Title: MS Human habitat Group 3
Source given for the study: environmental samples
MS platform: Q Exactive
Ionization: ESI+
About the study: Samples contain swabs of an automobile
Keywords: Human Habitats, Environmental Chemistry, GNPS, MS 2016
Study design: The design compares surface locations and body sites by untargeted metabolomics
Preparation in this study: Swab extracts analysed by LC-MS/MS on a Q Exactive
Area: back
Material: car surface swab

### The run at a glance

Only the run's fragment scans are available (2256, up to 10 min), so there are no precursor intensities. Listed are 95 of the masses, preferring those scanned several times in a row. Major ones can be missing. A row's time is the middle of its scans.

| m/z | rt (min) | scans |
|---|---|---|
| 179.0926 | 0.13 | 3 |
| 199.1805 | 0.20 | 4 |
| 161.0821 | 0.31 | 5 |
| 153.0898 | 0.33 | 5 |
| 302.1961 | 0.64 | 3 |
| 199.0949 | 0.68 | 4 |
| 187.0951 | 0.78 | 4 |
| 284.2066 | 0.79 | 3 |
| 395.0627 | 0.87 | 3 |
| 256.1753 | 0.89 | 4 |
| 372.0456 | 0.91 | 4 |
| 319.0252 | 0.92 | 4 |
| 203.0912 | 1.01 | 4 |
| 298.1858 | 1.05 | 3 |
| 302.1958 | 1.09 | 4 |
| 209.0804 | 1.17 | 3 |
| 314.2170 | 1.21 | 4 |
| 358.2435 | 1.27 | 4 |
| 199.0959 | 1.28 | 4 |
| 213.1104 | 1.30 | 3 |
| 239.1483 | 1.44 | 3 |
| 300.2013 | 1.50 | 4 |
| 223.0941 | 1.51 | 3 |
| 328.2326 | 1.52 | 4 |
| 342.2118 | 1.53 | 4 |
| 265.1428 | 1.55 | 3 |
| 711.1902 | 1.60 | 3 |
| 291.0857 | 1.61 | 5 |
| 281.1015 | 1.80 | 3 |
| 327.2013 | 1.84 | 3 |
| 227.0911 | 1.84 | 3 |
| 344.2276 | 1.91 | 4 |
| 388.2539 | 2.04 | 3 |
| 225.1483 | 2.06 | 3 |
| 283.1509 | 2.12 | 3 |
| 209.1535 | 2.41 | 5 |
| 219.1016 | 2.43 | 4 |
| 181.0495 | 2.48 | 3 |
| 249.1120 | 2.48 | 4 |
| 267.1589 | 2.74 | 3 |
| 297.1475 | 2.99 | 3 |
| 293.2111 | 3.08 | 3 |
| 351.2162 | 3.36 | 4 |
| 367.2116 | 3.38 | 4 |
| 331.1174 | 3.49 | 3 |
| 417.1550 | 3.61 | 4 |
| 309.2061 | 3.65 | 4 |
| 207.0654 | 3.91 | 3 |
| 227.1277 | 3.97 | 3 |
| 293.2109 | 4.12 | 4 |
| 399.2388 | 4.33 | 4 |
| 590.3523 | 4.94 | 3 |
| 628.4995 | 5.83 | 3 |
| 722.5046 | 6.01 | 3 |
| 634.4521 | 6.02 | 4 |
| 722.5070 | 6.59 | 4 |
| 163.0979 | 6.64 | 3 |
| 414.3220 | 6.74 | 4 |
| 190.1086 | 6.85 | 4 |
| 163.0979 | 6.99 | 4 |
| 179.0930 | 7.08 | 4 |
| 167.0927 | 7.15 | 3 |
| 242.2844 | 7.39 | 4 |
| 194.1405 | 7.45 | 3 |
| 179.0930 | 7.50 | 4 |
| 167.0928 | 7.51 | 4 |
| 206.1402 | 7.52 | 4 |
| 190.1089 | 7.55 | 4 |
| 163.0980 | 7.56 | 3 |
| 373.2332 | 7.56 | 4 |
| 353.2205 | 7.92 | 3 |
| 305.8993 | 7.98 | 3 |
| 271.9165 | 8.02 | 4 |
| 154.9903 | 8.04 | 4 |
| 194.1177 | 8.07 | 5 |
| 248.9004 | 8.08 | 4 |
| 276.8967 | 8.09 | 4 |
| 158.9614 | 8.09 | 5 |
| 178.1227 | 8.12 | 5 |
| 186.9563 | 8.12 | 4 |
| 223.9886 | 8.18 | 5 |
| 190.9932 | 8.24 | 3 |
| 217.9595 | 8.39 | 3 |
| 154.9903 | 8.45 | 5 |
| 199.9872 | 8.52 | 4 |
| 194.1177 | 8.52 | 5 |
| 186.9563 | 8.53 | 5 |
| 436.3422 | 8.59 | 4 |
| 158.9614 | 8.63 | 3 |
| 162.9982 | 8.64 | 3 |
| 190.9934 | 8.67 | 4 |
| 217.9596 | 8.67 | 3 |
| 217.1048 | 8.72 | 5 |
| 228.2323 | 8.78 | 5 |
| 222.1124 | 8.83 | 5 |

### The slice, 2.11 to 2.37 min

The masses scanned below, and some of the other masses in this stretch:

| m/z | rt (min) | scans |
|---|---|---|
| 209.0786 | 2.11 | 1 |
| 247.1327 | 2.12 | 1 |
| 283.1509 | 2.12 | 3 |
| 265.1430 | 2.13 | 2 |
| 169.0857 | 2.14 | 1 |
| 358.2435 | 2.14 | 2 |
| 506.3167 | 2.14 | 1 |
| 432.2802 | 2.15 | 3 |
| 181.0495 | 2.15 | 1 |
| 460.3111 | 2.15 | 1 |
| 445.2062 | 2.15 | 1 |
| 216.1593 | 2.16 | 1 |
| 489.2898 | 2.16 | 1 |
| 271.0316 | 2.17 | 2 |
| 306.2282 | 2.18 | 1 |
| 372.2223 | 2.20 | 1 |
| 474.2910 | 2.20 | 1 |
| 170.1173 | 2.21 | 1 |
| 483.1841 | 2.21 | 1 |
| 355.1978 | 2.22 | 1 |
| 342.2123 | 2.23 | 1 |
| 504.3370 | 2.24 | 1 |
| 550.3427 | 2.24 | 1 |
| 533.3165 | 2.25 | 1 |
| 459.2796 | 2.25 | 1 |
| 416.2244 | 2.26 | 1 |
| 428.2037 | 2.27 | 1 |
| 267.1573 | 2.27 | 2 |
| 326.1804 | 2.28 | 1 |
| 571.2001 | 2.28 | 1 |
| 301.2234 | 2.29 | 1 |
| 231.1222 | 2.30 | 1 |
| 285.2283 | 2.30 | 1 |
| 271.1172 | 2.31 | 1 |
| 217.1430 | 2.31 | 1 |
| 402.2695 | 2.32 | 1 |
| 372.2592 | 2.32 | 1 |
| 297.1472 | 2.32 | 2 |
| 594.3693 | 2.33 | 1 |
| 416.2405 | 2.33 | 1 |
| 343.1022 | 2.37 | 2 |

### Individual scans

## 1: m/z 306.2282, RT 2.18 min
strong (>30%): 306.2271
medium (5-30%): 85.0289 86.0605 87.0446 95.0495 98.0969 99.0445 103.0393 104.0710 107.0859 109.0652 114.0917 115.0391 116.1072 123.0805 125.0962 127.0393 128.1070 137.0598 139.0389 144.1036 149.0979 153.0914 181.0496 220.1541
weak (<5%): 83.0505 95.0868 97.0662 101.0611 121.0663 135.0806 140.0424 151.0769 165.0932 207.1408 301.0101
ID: Tentative composition C15H32NO5+. A better scan would help confirm this. Estimated probability 0.67.

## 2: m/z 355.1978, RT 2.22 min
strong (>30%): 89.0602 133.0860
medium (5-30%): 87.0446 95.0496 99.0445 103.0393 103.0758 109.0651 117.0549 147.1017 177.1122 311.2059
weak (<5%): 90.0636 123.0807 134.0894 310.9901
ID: Tentative composition C15H31O9+. A better scan would help confirm this. Estimated probability 0.56.

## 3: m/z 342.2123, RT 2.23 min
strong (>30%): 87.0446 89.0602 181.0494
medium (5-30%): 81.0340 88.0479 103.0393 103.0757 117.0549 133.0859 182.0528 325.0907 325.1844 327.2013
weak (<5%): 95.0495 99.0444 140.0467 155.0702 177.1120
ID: C14H32NO8+; most likely C14H28O8 as [M+NH4]+. No structure assigned. Estimated probability 0.96.
Ranked candidates for C14H28O8 [M+NH4]+: formylmethyl hexaethylene glycol, O=CCOCCOCCOCCOCCOCCOCCO, p=0.16 | none of these, p=0.84

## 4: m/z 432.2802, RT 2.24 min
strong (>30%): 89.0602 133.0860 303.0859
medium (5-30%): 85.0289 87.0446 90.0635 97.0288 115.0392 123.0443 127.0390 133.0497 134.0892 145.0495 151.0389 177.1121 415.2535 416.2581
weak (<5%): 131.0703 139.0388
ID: [M+NH4]+ of C18H38O10, probably Nonaethylene glycol, OCCOCCOCCOCCOCCOCCOCCOCCOCCO. Estimated probability 0.74. Likely class: Organooxygen compounds.
Ranked candidates for C18H38O10 [M+NH4]+: Nonaethylene glycol, OCCOCCOCCOCCOCCOCCOCCOCCOCCO, p=0.74 | none of these, p=0.26

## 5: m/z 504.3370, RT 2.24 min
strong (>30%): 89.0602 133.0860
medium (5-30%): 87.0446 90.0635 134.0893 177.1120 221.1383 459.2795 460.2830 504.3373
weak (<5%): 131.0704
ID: Tentatively CCOCCOCCOCCOCCOCCOCCOCCOCCOCCOCCO (C22H46O11, [M+NH4]+). Estimated probability 0.64. Likely class: Organooxygen compounds.
Ranked candidates for C22H46O11 [M+NH4]+: CCOCCOCCOCCOCCOCCOCCOCCOCCOCCOCCO, p=0.64 | OCCOCCOCCOCCOCCCCOCCOCCOCCOCCOCCO, p=0.03 | none of these, p=0.33

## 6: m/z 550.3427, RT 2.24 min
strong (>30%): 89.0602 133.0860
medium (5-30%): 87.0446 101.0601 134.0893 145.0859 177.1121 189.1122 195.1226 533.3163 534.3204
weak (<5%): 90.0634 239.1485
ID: Tentatively OCCOCCOCCOCC(COCCOCCO)(COCCOCCO)COCCOCCO or a related isomer (C23H48O13, [M+NH4]+). Estimated probability 0.51.

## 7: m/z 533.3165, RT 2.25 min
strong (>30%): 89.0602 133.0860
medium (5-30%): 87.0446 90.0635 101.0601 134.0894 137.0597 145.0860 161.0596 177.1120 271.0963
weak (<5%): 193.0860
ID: Elutes with scan 6, and the two masses fit one molecule, C23H48O13, as [M+NH4]+ there and [M+H]+ here. That would make the ion C23H49O13+.

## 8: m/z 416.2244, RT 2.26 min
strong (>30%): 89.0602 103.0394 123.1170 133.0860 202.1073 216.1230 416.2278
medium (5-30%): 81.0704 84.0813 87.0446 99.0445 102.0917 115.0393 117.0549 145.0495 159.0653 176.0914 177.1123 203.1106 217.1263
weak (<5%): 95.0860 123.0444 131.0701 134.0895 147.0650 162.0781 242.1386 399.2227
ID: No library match. No confident formula. Low-mass fragments fit 123.1170 C9H15+, 103.0394 C4H7O3+, 99.0445 C5H7O2+, 89.0602 C4H9O2+, 87.0446 C4H7O2+.

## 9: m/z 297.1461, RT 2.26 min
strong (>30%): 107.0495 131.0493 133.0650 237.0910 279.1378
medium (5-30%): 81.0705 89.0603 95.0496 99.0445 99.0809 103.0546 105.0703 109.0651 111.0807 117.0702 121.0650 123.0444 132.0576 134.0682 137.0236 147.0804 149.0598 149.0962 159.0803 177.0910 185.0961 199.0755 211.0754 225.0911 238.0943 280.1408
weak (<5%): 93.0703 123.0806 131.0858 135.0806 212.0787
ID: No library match. Candidate ion formulas, none certain: C12H26O6P+ 0.81; C17H22NaO3+ 0.13. The first would be C12H25O6P as [M+H]+. Low-mass fragments fit 109.0651 C7H9O+, 107.0495 C7H7O+, 105.0703 C8H9+, 99.0445 C5H7O2+, 89.0603 C4H9O2+.

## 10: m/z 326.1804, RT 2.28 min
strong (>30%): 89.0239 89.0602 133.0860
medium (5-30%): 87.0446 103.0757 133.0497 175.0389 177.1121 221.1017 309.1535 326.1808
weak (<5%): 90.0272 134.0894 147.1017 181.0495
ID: [M+NH4]+ of C13H24O8, probably 1,3,6,9,12,15,18-heptaoxacycloicosan-2-one, O=C1OCCOCCOCCOCCOCCOCCO1. Estimated probability 0.70.
Ranked candidates for C13H24O8 [M+NH4]+: 1,3,6,9,12,15,18-heptaoxacycloicosan-2-one, O=C1OCCOCCOCCOCCOCCOCCO1, p=0.70 | none of these, p=0.30

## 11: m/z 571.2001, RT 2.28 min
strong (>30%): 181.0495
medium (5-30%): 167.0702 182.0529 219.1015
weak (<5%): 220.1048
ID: Tentative composition C26H35O14+. Estimated probability 0.88.

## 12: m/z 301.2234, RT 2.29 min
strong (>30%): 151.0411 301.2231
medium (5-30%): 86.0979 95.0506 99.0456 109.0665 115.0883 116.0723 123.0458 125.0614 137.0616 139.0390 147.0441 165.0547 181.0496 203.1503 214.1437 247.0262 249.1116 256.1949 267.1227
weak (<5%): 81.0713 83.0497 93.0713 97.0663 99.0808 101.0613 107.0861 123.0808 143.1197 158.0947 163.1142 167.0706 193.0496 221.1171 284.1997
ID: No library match. No confident formula. Low-mass fragments fit 123.0808 C8H11O+, 99.0808 C6H11O+, 83.0497 C5H7O+.

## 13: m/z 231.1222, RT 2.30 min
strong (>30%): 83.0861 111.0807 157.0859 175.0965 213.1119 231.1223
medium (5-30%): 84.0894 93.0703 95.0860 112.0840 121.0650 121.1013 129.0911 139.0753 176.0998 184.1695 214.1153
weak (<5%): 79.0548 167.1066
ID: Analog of Suberyl glycine (O=C(O)CCCCCCC(O)=NCC(=O)O); mass difference -0.9952, +CH -N. (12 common, 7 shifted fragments) So [M+H]+ of C11H18O5. The formula is firmer than the structure.

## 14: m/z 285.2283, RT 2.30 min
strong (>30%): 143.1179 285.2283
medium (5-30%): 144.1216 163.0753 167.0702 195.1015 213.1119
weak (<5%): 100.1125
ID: Possibly a dimer of the ion at 143.1179. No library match. Candidate ion formulas, none certain: C14H29N4O2+ 0.08. Low-mass fragments fit 143.1179 C7H15N2O+.

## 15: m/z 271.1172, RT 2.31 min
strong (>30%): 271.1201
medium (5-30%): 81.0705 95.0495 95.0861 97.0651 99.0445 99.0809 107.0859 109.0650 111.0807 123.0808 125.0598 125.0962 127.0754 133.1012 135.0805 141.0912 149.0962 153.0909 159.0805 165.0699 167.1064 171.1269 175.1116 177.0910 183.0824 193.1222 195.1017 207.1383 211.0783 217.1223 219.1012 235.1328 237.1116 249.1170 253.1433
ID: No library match. Candidate ion formulas, none certain: C13H19O6+ 0.73. The first would be C13H18O6 as [M+H]+. Precursor loses C6H10O4 to 125.0598, C6H10O5 to 109.0650, C6H8O6 to 95.0861. Low-mass fragments fit 127.0754 C7H11O2+, 125.0962 C8H13O+, 125.0598 C7H9O2+, 109.0650 C7H9O+, 99.0445 C5H7O2+.

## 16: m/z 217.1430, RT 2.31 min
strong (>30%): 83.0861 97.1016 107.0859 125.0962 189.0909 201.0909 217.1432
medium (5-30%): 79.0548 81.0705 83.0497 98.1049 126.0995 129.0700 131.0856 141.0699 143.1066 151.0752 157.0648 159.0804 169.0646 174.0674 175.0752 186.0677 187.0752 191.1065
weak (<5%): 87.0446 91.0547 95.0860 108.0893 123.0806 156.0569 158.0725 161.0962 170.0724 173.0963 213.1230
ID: C11H21O4+; most likely C11H20O4 as [M+H]+. No structure assigned. Estimated probability 0.81.

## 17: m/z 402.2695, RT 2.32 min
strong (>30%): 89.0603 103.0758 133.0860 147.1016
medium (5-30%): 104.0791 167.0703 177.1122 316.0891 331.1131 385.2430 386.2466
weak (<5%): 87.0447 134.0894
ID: [M+NH4]+ of C17H36O9, probably COCCOCCOCCOCCOCCOCCOCCOCCO. Estimated probability 0.77.
Ranked candidates for C17H36O9 [M+NH4]+: COCCOCCOCCOCCOCCOCCOCCOCCO, p=0.77 | none of these, p=0.23

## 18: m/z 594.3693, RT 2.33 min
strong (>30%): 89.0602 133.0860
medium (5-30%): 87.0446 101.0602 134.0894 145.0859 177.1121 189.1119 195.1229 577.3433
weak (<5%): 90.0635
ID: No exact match. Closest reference: dodecaethylene glycol, OCCOCCOCCOCCOCCOCCOCCOCCOCCOCCOCCOCCO ([M+NH4]+ 564.3590), shifted by +30.0106 (+CH2O). 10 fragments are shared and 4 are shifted. Ion C25H56NO14+, neutral C25H52O14. Treat the relationship as a lead only.

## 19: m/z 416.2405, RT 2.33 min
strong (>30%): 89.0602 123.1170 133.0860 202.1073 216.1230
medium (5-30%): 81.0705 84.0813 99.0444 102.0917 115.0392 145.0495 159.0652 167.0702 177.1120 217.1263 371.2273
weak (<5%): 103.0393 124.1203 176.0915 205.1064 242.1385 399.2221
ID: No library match. No confident formula. Low-mass fragments fit 123.1170 C9H15+, 115.0392 C5H7O3+, 102.0917 C5H12NO+, 89.0602 C4H9O2+, 81.0705 C6H9+.

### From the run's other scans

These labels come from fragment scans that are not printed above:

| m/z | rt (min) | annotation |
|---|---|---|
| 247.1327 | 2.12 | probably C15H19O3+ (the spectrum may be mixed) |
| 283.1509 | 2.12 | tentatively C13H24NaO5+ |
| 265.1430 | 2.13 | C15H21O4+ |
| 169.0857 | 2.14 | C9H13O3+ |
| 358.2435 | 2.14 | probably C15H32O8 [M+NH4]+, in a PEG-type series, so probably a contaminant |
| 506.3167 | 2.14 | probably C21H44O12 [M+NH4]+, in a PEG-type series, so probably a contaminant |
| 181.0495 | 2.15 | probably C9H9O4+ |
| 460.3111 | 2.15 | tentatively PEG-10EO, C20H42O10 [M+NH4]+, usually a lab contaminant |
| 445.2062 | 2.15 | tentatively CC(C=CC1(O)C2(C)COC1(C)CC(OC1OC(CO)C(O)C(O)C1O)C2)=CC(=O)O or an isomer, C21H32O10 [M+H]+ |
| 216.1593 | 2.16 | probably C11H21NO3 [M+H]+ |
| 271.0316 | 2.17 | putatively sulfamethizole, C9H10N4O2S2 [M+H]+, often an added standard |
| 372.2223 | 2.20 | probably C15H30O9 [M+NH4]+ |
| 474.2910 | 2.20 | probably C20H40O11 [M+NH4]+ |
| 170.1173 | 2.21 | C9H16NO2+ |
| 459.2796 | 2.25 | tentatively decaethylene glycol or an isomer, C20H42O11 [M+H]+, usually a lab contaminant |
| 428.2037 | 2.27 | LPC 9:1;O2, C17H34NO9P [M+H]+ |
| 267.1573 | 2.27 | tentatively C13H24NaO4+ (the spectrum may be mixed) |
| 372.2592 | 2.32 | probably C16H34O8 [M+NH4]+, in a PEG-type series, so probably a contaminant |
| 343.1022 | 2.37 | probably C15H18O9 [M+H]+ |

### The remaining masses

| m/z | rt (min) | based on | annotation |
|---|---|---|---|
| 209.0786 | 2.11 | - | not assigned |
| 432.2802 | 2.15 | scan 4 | likely Nonaethylene glycol, C18H38O10 [M+NH4]+, usually a lab contaminant |
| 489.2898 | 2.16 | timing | probably [M+H]+ of the molecule that gives 506.3167 (C21H44O12), in a PEG-type series, so probably a contaminant |
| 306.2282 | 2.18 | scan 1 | tentatively C15H32NO5+ |
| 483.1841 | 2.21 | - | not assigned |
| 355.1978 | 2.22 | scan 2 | tentatively C15H31O9+ |
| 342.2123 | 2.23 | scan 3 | probably C14H28O8 [M+NH4]+ |
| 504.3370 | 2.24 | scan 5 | tentatively CCOCCOCCOCCOCCOCCOCCOCCOCCOCCOCCO, C22H46O11 [M+NH4]+, usually a lab contaminant |
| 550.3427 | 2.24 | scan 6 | tentatively OCCOCCOCCOCC(COCCOCCO)(COCCOCCO)COCCOCCO or an isomer, C23H48O13 [M+NH4]+, usually a lab contaminant |
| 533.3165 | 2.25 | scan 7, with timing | probably [M+H]+ of the molecule that gives 550.3427 (tentatively OCCOCCOCCOCC(COCCOCCO)(COCCOCCO)COCCOCCO or an isomer), usually a lab contaminant |
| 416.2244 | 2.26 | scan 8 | not assigned |
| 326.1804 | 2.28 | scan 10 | likely 1,3,6,9,12,15,18-heptaoxacycloicosan-2-one, C13H24O8 [M+NH4]+, usually a lab contaminant |
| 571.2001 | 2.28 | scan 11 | tentatively C26H35O14+ |
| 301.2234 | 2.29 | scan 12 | not assigned |
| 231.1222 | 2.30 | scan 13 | probably C11H18O5 [M+H]+ |
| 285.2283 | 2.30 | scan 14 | not assigned |
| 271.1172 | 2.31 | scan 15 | not assigned |
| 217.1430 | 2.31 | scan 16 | probably C11H20O4 [M+H]+ |
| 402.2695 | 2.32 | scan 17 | likely COCCOCCOCCOCCOCCOCCOCCOCCO, C17H36O9 [M+NH4]+, usually a lab contaminant |
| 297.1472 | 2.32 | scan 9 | not assigned |
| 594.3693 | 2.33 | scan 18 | probably C25H52O14 [M+NH4]+, in a PEG-type series, so probably a contaminant |
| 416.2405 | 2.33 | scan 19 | not assigned |

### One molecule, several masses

- At 2.14 min, 2 masses probably come from one molecule, C21H44O12, in a PEG-type series, so probably a contaminant: 506.3167 [M+NH4]+ and 489.2898 [M+H]+.
- At 2.24 min, 2 masses probably come from one molecule, tentatively OCCOCCOCCOCC(COCCOCCO)(COCCOCCO)COCCOCCO or an isomer (C23H48O13), usually a lab contaminant: 550.3427 [M+NH4]+ and 533.3165 [M+H]+.